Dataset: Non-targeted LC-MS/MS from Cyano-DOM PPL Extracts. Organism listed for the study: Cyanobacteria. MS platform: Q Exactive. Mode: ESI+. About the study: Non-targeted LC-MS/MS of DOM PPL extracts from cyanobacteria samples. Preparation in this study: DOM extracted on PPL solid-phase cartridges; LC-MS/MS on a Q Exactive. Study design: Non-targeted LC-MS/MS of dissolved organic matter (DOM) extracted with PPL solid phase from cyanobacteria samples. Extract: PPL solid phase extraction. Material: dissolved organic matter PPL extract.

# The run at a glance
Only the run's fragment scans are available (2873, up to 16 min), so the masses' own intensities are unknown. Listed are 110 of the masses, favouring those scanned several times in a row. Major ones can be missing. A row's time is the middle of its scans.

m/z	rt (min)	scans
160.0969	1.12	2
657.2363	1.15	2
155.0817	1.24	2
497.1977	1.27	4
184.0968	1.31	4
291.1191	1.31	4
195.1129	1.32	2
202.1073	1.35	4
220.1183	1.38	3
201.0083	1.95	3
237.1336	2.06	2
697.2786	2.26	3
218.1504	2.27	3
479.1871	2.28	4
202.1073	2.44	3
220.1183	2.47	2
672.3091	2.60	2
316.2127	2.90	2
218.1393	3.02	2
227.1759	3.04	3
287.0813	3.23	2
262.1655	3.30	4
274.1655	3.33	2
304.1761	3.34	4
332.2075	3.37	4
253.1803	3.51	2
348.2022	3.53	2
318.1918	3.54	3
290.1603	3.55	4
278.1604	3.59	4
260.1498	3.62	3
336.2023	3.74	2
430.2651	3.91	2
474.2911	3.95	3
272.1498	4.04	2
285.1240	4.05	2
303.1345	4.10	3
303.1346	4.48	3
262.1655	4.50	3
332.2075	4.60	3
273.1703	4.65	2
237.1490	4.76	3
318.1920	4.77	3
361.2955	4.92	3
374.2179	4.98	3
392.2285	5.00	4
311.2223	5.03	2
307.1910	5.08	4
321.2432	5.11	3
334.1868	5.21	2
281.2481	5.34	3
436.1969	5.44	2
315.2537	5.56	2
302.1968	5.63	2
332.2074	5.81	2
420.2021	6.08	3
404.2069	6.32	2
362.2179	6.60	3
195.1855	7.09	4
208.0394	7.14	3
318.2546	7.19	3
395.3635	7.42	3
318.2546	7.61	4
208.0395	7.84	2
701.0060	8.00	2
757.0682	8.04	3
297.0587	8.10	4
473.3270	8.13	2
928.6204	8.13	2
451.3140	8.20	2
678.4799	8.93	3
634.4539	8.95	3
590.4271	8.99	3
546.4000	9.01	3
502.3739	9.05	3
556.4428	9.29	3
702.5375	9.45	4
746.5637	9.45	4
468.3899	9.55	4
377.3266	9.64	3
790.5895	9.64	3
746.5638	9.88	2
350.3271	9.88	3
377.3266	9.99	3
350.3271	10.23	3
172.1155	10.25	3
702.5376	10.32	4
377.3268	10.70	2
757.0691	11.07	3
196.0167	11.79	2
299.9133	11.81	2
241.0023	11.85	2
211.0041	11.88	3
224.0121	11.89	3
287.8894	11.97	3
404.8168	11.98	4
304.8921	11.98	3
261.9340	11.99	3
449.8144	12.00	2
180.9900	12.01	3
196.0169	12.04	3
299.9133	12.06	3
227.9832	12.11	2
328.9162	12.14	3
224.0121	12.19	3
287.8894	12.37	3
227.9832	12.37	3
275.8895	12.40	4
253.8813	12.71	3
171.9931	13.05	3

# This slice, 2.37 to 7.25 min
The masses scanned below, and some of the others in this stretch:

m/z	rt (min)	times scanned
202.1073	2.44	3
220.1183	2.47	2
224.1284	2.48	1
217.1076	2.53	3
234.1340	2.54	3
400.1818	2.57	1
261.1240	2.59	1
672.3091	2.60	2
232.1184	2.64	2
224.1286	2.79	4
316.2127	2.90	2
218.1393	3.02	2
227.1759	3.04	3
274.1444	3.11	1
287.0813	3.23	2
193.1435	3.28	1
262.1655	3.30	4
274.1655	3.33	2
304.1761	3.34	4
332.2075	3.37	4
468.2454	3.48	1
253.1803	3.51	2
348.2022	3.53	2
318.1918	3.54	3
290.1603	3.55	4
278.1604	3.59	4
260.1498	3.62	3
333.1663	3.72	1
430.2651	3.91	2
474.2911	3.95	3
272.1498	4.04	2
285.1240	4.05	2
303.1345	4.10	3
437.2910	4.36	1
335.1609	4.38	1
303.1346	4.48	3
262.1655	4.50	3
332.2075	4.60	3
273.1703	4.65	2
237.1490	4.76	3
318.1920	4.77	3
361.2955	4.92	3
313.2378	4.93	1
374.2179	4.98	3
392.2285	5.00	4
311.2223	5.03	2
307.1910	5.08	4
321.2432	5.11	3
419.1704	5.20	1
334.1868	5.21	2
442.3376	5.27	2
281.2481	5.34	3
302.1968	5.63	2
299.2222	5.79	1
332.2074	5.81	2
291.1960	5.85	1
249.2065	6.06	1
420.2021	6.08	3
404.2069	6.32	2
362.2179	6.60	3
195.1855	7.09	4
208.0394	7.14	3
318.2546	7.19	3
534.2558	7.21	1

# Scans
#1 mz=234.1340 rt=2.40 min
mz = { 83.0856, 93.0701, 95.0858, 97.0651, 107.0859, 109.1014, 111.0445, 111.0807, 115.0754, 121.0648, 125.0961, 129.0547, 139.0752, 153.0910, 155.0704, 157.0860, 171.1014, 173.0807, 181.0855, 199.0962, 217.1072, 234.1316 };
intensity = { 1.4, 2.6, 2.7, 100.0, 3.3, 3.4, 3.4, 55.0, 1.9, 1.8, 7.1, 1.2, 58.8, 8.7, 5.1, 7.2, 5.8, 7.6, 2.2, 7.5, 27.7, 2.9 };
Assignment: The ion is C10H20NO5+.
Peak assignments:
- 234.1316 = C10H20NO5+ precursor
- 217.1072 = C10H17O5+ loss of NH3
- 199.0962 = C10H15O4+ loss of H2O + NH3
- 173.0807 = C8H13O4+ loss of C2H7NO
- 171.1014 = C9H15O3+ loss of CH5NO2
- 157.0860 = C8H13O3+ loss of C2H7NO2
- 155.0704 = C8H11O3+
- 153.0910 = C9H13O2+
- 139.0752 = C8H11O2+
- 125.0961 = C8H13O+
- 111.0807 = C7H11O+
- 97.0651 = C6H9O+

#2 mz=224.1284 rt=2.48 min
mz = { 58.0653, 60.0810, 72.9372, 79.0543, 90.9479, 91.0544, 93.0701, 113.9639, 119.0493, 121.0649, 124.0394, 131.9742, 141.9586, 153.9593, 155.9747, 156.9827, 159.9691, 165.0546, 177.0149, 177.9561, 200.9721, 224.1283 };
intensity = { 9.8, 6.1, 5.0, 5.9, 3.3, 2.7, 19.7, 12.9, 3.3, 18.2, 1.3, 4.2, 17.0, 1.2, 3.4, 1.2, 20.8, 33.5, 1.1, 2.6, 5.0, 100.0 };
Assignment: The ion is C12H18NO3+.
Peak assignments:
- 224.1283 = C12H18NO3+ precursor
- 165.0546 = C9H9O3+ loss of C3H9N
- 121.0649 = C8H9O+
- 119.0493 = C8H7O+
- 93.0701 = C7H9+
- 91.0544 = C7H7+
- 79.0543 = C6H7+
- 60.0810 = C3H10N+
- 58.0653 = C3H8N+

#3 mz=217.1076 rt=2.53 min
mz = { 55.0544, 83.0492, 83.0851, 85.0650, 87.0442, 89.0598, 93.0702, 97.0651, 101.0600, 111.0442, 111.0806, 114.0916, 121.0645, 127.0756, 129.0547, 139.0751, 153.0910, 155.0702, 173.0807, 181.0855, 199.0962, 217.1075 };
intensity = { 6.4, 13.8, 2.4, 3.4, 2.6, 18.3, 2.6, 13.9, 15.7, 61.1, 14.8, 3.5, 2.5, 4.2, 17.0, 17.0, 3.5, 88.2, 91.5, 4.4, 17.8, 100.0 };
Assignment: The ion is C10H17O5+.
Peak assignments:
- 217.1075 = C10H17O5+ precursor
- 199.0962 = C10H15O4+ loss of H2O
- 181.0855 = C10H13O3+ loss of 2 H2O
- 173.0807 = C8H13O4+ loss of C2H4O
- 155.0702 = C8H11O3+ loss of C2H6O2
- 139.0751 = C8H11O2+ loss of C2H6O3
- 129.0547 = C6H9O3+ loss of C4H8O2
- 127.0756 = C7H11O2+ loss of C3H6O3
- 111.0806 = C7H11O+
- 111.0442 = C6H7O2+
- 101.0600 = C5H9O2+
- 97.0651 = C6H9O+
- 89.0598 = C4H9O2+
- 83.0492 = C5H7O+
- 55.0544 = C4H7+

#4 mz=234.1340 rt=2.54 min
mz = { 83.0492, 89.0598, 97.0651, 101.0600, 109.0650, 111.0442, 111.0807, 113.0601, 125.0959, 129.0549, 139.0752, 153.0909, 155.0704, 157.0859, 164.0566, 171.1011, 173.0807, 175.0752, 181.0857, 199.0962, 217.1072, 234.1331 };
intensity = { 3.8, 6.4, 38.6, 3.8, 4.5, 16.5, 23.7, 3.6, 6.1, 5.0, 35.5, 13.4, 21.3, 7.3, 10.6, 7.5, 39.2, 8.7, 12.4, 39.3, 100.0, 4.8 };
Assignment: Ion C10H20NO5+, likely [M+NH4]+ of C10H16O5; structure open.
Peak assignments:
- 234.1331 = C10H20NO5+ precursor
- 217.1072 = C10H17O5+ loss of NH3
- 199.0962 = C10H15O4+ loss of H2O + NH3
- 181.0857 = C10H13O3+ loss of 2 H2O + NH3
- 173.0807 = C8H13O4+ loss of C2H7NO
- 171.1011 = C9H15O3+ loss of CH5NO2
- 157.0859 = C8H13O3+ loss of C2H7NO2
- 155.0704 = C8H11O3+
- 153.0909 = C9H13O2+
- 139.0752 = C8H11O2+
- 129.0549 = C6H9O3+
- 125.0959 = C8H13O+
- 111.0807 = C7H11O+
- 111.0442 = C6H7O2+
- 109.0650 = C7H9O+
- 97.0651 = C6H9O+
- 89.0598 = C4H9O2+

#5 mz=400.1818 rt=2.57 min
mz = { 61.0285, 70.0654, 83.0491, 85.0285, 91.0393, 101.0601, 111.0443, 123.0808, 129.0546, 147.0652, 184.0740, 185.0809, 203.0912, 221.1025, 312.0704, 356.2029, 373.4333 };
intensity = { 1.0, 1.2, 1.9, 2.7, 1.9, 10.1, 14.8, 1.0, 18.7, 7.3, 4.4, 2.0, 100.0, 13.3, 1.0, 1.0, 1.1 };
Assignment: Ion C15H30NO11+, likely [M+NH4]+ of C15H26O11; structure open.
Peak assignments:
- 221.1025 = C9H17O6+
- 203.0912 = C9H15O5+
- 147.0652 = C6H11O4+
- 129.0546 = C6H9O3+
- 111.0443 = C6H7O2+
- 101.0601 = C5H9O2+

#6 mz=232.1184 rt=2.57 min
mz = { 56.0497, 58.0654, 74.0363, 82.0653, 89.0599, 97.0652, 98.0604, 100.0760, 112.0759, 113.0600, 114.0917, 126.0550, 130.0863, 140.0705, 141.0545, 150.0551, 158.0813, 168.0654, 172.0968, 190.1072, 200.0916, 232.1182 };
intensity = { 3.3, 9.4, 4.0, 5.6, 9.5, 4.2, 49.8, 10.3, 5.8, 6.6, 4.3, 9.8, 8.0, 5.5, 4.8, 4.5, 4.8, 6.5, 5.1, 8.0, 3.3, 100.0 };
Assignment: The ion is C10H18NO5+.
Peak assignments:
- 232.1182 = C10H18NO5+ precursor
- 200.0916 = C9H14NO4+ loss of CH4O
- 190.1072 = C8H16NO4+ loss of C2H2O
- 172.0968 = C8H14NO3+ loss of C2H4O2
- 168.0654 = C8H10NO3+
- 158.0813 = C7H12NO3+ loss of C3H6O2
- 150.0551 = C8H8NO2+
- 141.0545 = C7H9O3+ loss of C3H9NO2
- 140.0705 = C7H10NO2+ loss of C3H8O3
- 130.0863 = C6H12NO2+
- 126.0550 = C6H8NO2+
- 114.0917 = C6H12NO+
- 113.0600 = C6H9O2+
- 112.0759 = C6H10NO+
- 100.0760 = C5H10NO+
- 98.0604 = C5H8NO+
- 97.0652 = C6H9O+
- 89.0599 = C4H9O2+
- 82.0653 = C5H8N+
- 58.0654 = C3H8N+
- 56.0497 = C3H6N+

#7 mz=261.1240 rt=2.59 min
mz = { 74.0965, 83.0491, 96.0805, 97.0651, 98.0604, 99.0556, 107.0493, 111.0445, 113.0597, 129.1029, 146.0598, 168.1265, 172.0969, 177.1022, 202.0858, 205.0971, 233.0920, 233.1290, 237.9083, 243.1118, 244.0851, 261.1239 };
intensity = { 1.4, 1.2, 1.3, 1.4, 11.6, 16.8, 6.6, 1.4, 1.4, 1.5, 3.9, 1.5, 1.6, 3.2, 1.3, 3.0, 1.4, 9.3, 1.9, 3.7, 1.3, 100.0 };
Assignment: The ion is C14H17N2O3+. Class: Carboxylic acids and derivatives.
Peak assignments:
- 261.1239 = C14H17N2O3+ precursor
- 243.1118 = C14H15N2O2+ loss of H2O
- 233.1290 = C13H17N2O2+ loss of CO
- 233.0920 = C12H13N2O3+ loss of C2H4
- 205.0971 = C11H13N2O2+ loss of C3H4O
- 202.0858 = C12H12NO2+ loss of C2H5NO
- 177.1022 = C10H13N2O+ loss of C4H4O2
- 172.0969 = C8H14NO3+ loss of C6H3N
- 146.0598 = C9H8NO+
- 129.1029 = C6H13N2O+
- 113.0597 = C6H9O2+
- 111.0445 = C6H7O2+
- 107.0493 = C7H7O+
- 99.0556 = C4H7N2O+
- 98.0604 = C5H8NO+
- 97.0651 = C6H9O+
- 96.0805 = C6H10N+
- 83.0491 = C5H7O+
- 74.0965 = C4H12N+

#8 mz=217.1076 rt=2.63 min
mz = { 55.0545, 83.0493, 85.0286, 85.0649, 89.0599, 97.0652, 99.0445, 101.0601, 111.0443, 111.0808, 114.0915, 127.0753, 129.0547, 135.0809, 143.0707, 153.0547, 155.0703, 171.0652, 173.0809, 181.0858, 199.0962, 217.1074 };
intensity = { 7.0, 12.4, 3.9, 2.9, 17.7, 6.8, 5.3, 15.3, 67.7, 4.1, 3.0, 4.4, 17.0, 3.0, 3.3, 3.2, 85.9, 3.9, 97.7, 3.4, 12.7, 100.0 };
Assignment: The ion is C10H17O5+.
Peak assignments:
- 217.1074 = C10H17O5+ precursor
- 199.0962 = C10H15O4+ loss of H2O
- 173.0809 = C8H13O4+ loss of C2H4O
- 171.0652 = C8H11O4+ loss of C2H6O
- 155.0703 = C8H11O3+ loss of C2H6O2
- 129.0547 = C6H9O3+ loss of C4H8O2
- 127.0753 = C7H11O2+ loss of C3H6O3
- 111.0808 = C7H11O+
- 111.0443 = C6H7O2+
- 101.0601 = C5H9O2+
- 99.0445 = C5H7O2+
- 97.0652 = C6H9O+
- 89.0599 = C4H9O2+
- 83.0493 = C5H7O+
- 55.0545 = C4H7+

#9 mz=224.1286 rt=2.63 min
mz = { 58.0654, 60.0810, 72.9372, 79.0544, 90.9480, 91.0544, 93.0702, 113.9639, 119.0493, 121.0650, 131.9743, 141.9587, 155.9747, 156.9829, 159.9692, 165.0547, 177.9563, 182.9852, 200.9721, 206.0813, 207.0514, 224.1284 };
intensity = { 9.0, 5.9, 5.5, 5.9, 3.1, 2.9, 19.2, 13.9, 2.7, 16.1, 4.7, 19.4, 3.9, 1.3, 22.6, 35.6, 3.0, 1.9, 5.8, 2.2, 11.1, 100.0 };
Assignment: The ion is C12H18NO3+.
Peak assignments:
- 224.1284 = C12H18NO3+ precursor
- 165.0547 = C9H9O3+ loss of C3H9N
- 121.0650 = C8H9O+
- 119.0493 = C8H7O+
- 93.0702 = C7H9+
- 91.0544 = C7H7+
- 79.0544 = C6H7+
- 60.0810 = C3H10N+
- 58.0654 = C3H8N+

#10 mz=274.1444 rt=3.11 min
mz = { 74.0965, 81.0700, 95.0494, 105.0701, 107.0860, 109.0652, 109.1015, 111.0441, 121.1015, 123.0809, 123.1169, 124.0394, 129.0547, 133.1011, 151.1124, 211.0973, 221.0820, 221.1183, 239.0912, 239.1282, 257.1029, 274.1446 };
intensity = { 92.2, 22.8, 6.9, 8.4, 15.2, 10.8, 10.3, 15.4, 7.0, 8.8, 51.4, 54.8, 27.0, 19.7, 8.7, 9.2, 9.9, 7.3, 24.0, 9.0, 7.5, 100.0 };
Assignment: The ion is C16H20NO3+.
Peak assignments:
- 274.1446 = C16H20NO3+ precursor
- 221.1183 = C13H17O3+ loss of C3H3N
- 151.1124 = C10H15O+
- 133.1011 = C10H13+
- 129.0547 = C6H9O3+
- 124.0394 = C6H6NO2+
- 123.1169 = C9H15+
- 123.0809 = C8H11O+
- 121.1015 = C9H13+
- 111.0441 = C6H7O2+
- 109.1015 = C8H13+
- 109.0652 = C7H9O+
- 107.0860 = C8H11+
- 105.0701 = C8H9+
- 95.0494 = C6H7O+
- 81.0700 = C6H9+
- 74.0965 = C4H12N+

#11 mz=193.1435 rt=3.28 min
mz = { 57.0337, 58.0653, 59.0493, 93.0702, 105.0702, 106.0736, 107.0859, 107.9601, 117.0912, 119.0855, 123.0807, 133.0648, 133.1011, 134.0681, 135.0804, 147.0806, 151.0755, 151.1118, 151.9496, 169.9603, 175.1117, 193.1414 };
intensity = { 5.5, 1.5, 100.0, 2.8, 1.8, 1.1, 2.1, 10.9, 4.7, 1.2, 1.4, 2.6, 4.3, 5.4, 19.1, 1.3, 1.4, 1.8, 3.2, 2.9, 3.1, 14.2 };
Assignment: Ion C9H21O4+, likely [M+H]+ of C9H20O4; structure open. Class: Organooxygen compounds.
Chance of each structure for C9H20O4 [M+H]+:
- 0.35 2-[2-(2-hydroxypropoxy)propoxy]propan-1-ol, CC(O)COC(C)COC(C)CO
- 0.05 3-[3-(3-hydroxypropoxy)propoxy]propan-1-ol, OCCCOCCCOCCCO
- 0.03 1-[2-(2-hydroxypropoxy)propoxy]propan-2-ol, CC(O)COCC(C)OCC(C)O
- 0.57 not listed
Peak assignments:
- 193.1414 = C9H21O4+ precursor
- 117.0912 = C6H13O2+ loss of C3H8O2
- 59.0493 = C3H7O+
- 57.0337 = C3H5O+

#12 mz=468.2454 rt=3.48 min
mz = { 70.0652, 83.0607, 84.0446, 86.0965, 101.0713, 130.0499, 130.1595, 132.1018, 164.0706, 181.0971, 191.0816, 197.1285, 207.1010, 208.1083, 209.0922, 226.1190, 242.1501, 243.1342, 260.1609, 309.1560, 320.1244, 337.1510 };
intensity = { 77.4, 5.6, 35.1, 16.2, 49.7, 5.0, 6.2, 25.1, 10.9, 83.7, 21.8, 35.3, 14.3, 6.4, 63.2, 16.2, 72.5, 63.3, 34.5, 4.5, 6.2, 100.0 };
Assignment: Ion C21H34N5O7+, likely [M+H]+ of C21H33N5O7; structure open.
Peak assignments:
- 337.1510 = C15H21N4O5+
- 320.1244 = C15H18N3O5+
- 309.1560 = C14H21N4O4+
- 260.1609 = C11H22N3O4+
- 243.1342 = C11H19N2O4+
- 242.1501 = C11H20N3O3+
- 226.1190 = C10H16N3O3+
- 209.0922 = C10H13N2O3+
- 208.1083 = C10H14N3O2+
- 207.1010 = C12H15O3+
- 197.1285 = C10H17N2O2+
- 191.0816 = C10H11N2O2+
- 181.0971 = C9H13N2O2+
- 164.0706 = C9H10NO2+
- 132.1018 = C6H14NO2+
- 130.1595 = C8H20N+
- 130.0499 = C5H8NO3+
- 101.0713 = C4H9N2O+
- 86.0965 = C5H12N+
- 84.0446 = C4H6NO+
- 83.0607 = C4H7N2+
- 70.0652 = C4H8N+

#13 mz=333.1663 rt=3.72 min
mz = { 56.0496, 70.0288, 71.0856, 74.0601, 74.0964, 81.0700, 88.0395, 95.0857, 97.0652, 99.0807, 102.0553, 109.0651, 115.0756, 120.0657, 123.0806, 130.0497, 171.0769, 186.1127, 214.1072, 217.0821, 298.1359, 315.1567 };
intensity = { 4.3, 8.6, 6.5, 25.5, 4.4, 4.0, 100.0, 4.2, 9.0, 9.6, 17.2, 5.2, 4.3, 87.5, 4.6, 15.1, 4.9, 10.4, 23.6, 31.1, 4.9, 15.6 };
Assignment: Ion C14H25N2O7+, likely [M+H]+ of C14H24N2O7; structure open. Class: Carboxylic acids and derivatives.
Chance of each structure for C14H24N2O7 [M+H]+:
- 0.19 CCCCCC(=O)NC(CC(=O)O)C(=O)NC(C(=O)O)C(C)O (in silico)
- 0.81 not listed
Peak assignments:
- 315.1567 = C14H23N2O6+ loss of H2O
- 217.0821 = C8H13N2O5+
- 214.1072 = C10H16NO4+
- 186.1127 = C9H16NO3+
- 171.0769 = C7H11N2O3+
- 130.0497 = C5H8NO3+
- 123.0806 = C8H11O+
- 120.0657 = C4H10NO3+
- 115.0756 = C6H11O2+
- 109.0651 = C7H9O+
- 102.0553 = C4H8NO2+
- 99.0807 = C6H11O+
- 97.0652 = C6H9O+
- 95.0857 = C7H11+
- 88.0395 = C3H6NO2+
- 74.0964 = C4H12N+
- 74.0601 = C3H8NO+
- 71.0856 = C5H11+
- 70.0288 = C3H4NO+
- 56.0496 = C3H6N+

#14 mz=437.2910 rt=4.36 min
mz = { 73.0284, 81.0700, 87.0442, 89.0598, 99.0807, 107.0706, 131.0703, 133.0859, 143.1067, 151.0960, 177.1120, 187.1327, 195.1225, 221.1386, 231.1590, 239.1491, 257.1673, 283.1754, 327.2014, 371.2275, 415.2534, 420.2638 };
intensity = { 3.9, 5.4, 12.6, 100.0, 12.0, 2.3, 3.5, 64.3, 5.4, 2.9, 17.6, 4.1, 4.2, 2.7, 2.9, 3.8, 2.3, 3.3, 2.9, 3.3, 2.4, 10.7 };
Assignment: Level 4: C25H41O6+.
Peak assignments:
- 195.1225 = C8H19O5+
- 187.1327 = C10H19O3+
- 143.1067 = C8H15O2+
- 99.0807 = C6H11O+
- 87.0442 = C4H7O2+
- 81.0700 = C6H9+

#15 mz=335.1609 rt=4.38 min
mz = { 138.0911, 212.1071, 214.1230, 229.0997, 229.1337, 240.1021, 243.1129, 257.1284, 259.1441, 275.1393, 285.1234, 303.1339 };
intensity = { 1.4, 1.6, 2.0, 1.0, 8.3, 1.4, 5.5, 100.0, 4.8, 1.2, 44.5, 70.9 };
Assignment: Ion C17H23N2O5+, likely [M+H]+ of C17H22N2O5; structure open.
Peak assignments:
- 303.1339 = C16H19N2O4+ loss of CH4O
- 285.1234 = C16H17N2O3+
- 259.1441 = C15H19N2O2+ loss of C2H4O3
- 257.1284 = C15H17N2O2+ loss of C2H6O3
- 243.1129 = C14H15N2O2+ loss of C3H8O3
- 229.1337 = C14H17N2O+

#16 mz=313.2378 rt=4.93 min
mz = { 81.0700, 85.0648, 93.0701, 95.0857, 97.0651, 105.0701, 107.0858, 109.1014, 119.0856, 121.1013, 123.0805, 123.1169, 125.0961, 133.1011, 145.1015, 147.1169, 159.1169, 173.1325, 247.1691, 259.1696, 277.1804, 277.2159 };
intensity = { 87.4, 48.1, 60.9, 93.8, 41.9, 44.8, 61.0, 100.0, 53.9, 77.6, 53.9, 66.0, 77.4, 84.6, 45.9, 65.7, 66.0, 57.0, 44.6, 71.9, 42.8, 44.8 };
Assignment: Ion C18H33O4+, likely [M+H]+ of C18H32O4; structure open.
Peak assignments:
- 277.2159 = C18H29O2+ loss of 2 H2O
- 247.1691 = C16H23O2+
- 159.1169 = C12H15+
- 147.1169 = C11H15+
- 145.1015 = C11H13+
- 133.1011 = C10H13+
- 125.0961 = C8H13O+
- 123.1169 = C9H15+
- 123.0805 = C8H11O+
- 121.1013 = C9H13+
- 119.0856 = C9H11+
- 109.1014 = C8H13+
- 107.0858 = C8H11+
- 105.0701 = C8H9+
- 97.0651 = C6H9O+
- 95.0857 = C7H11+
- 93.0701 = C7H9+
- 85.0648 = C5H9O+
- 81.0700 = C6H9+

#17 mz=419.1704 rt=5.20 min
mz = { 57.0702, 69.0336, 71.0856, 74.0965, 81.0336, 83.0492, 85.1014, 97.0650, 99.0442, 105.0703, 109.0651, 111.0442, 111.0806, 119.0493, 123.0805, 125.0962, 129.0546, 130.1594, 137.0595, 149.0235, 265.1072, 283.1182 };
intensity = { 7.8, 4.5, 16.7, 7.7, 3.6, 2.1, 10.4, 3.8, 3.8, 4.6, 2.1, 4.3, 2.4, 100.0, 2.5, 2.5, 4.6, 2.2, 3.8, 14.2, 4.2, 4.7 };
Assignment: Ion C22H27O8+, likely [M+H]+ of C22H26O8; structure open. Class: Benzene and substituted derivatives.
Peak assignments:
- 283.1182 = C14H19O6+
- 265.1072 = C14H17O5+
- 149.0235 = C8H5O3+
- 129.0546 = C6H9O3+
- 119.0493 = C8H7O+
- 111.0442 = C6H7O2+
- 105.0703 = C8H9+
- 85.1014 = C6H13+
- 71.0856 = C5H11+
- 69.0336 = C4H5O+
- 57.0702 = C4H9+

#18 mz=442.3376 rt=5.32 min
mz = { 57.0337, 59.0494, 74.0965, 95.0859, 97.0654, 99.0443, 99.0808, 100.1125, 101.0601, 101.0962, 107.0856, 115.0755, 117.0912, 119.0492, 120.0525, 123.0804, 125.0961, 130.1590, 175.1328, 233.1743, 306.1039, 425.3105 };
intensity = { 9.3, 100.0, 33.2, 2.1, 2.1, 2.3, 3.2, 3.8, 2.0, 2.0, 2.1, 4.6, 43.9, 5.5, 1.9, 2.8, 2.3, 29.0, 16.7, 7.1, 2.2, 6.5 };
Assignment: The ion is C21H48NO8+. Class: Organooxygen compounds.
Peak assignments:
- 425.3105 = C21H45O8+ loss of NH3
- 233.1743 = C12H25O4+
- 175.1328 = C9H19O3+
- 119.0492 = C8H7O+
- 117.0912 = C6H13O2+
- 115.0755 = C6H11O2+
- 59.0494 = C3H7O+
- 57.0337 = C3H5O+

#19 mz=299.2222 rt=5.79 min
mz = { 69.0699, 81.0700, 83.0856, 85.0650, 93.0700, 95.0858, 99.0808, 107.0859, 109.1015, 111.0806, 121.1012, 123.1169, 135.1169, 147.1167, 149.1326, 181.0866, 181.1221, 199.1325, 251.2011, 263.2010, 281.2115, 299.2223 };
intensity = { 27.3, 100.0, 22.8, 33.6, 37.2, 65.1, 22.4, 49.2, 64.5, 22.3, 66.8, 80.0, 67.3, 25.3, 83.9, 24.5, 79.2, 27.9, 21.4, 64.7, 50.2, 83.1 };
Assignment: The ion is C17H31O4+.
Peak assignments:
- 299.2223 = C17H31O4+ precursor
- 281.2115 = C17H29O3+ loss of H2O
- 263.2010 = C17H27O2+ loss of 2 H2O
- 251.2011 = C16H27O2+ loss of CH4O2
- 199.1325 = C11H19O3+
- 181.1221 = C11H17O2+
- 149.1326 = C11H17+
- 147.1167 = C11H15+
- 135.1169 = C10H15+
- 123.1169 = C9H15+
- 121.1012 = C9H13+
- 111.0806 = C7H11O+
- 109.1015 = C8H13+
- 107.0859 = C8H11+
- 99.0808 = C6H11O+
- 95.0858 = C7H11+
- 93.0700 = C7H9+
- 85.0650 = C5H9O+
- 83.0856 = C6H11+
- 81.0700 = C6H9+
- 69.0699 = C5H9+

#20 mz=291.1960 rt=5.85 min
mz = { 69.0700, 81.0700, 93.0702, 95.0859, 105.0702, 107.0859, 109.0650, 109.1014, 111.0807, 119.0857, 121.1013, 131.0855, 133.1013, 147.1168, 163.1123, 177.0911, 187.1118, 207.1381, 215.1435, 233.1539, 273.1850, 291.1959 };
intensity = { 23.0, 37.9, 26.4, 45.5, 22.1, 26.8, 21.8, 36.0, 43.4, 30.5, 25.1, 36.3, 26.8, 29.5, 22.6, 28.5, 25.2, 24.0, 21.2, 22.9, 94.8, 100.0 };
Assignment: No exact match. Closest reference: Dihydroartemisinin, CC1CCC2C(C)C(O)OC3OC4(C)CCC1C32OO4 ([M+H-2H2O]+ 249.1485), shifted by +42.0470 (+C3H6). (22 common, 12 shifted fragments) Ion formula C18H27O3+. The scaffold is a hypothesis.
Peak assignments:
- 291.1959 = C18H27O3+ precursor
- 273.1850 = C18H25O2+ loss of H2O
- 233.1539 = C15H21O2+ loss of C3H6O
- 215.1435 = C15H19O+ loss of C3H8O2
- 163.1123 = C11H15O+
- 147.1168 = C11H15+
- 133.1013 = C10H13+
- 131.0855 = C10H11+
- 121.1013 = C9H13+
- 119.0857 = C9H11+
- 109.1014 = C8H13+
- 109.0650 = C7H9O+
- 107.0859 = C8H11+
- 105.0702 = C8H9+
- 95.0859 = C7H11+
- 93.0702 = C7H9+
- 81.0700 = C6H9+

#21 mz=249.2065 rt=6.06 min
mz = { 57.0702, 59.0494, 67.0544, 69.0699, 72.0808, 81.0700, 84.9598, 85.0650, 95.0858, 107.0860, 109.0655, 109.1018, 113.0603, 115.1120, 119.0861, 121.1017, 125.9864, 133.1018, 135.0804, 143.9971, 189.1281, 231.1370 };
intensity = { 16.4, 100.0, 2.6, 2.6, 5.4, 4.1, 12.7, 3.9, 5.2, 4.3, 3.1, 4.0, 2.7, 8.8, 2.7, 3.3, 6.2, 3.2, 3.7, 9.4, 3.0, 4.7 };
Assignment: The ion is C13H29O4+. Class: Organooxygen compounds.
Peak assignments:
- 115.1120 = C7H15O+
- 107.0860 = C8H11+
- 95.0858 = C7H11+
- 81.0700 = C6H9+
- 59.0494 = C3H7O+
- 57.0702 = C4H9+

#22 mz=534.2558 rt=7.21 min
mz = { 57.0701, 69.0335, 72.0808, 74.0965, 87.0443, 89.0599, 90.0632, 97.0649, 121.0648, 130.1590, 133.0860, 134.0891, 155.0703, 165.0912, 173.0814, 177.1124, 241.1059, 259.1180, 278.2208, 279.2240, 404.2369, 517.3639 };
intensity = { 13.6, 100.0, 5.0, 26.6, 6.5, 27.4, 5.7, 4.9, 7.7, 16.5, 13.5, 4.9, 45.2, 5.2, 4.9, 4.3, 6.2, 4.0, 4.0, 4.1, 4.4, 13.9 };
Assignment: The ion is C24H40NO12+.
Peak assignments:
- 259.1180 = C12H19O6+
- 241.1059 = C12H17O5+
- 177.1124 = C8H17O4+
- 173.0814 = C8H13O4+
- 165.0912 = C10H13O2+
- 155.0703 = C8H11O3+
- 133.0860 = C6H13O3+
- 121.0648 = C8H9O+
- 97.0649 = C6H9O+
- 89.0599 = C4H9O2+
- 87.0443 = C4H7O2+
- 69.0335 = C4H5O+
- 57.0701 = C4H9+

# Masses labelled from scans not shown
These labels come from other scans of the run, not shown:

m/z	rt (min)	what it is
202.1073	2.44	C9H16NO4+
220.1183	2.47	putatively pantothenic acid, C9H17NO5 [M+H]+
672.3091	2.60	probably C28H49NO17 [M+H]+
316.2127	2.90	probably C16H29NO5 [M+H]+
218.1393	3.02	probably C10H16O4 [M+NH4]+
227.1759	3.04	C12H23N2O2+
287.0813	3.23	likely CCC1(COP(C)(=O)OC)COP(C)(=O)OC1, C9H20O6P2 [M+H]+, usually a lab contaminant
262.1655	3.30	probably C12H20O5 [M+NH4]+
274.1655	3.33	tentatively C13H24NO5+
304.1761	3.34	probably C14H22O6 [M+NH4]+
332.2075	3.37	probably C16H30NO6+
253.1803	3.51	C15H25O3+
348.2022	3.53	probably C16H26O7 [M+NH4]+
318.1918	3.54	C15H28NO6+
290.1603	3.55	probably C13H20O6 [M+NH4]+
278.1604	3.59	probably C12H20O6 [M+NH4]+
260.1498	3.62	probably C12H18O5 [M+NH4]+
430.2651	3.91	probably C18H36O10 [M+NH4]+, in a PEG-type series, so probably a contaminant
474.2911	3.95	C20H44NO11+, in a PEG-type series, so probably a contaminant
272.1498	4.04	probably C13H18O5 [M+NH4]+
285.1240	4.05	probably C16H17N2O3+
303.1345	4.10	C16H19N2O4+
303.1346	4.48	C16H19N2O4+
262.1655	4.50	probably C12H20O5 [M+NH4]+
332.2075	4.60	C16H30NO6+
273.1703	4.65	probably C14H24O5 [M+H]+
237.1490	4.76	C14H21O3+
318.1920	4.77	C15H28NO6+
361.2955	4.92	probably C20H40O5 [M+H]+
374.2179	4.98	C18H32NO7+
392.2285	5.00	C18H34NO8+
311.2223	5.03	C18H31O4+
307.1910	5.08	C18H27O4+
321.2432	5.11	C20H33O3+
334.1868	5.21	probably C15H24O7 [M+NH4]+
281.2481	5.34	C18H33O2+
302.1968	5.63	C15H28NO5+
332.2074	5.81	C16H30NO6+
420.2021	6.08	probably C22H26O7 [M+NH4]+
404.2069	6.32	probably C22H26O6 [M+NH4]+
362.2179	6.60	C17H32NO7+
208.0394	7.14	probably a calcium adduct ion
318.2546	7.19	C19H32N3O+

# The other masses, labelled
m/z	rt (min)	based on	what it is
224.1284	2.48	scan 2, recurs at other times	C12H18NO3+ (perhaps background, or a peak's tail)
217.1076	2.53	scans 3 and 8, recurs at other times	C10H17O5+ (perhaps background, or a peak's tail)
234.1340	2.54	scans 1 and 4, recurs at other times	probably C10H16O5 [M+NH4]+ (perhaps background, or a peak's tail)
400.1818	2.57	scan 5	probably C15H26O11 [M+NH4]+
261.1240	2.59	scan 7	C14H17N2O3+
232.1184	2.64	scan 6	C10H18NO5+
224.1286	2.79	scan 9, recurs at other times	C12H18NO3+ (perhaps background, or a peak's tail)
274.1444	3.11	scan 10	C16H20NO3+
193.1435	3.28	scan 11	probably C9H20O4 [M+H]+
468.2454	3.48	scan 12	probably C21H33N5O7 [M+H]+
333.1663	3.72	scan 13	probably C14H24N2O7 [M+H]+
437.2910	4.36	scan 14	C25H41O6+, in a PEG-type series, so probably a contaminant
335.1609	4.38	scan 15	probably C17H22N2O5 [M+H]+
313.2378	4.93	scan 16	probably C18H32O4 [M+H]+
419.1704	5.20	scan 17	probably C22H26O8 [M+H]+
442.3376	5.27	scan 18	C21H48NO8+
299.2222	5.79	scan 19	C17H31O4+
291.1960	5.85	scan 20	C18H27O3+
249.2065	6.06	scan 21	C13H29O4+
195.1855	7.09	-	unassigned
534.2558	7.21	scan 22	C24H40NO12+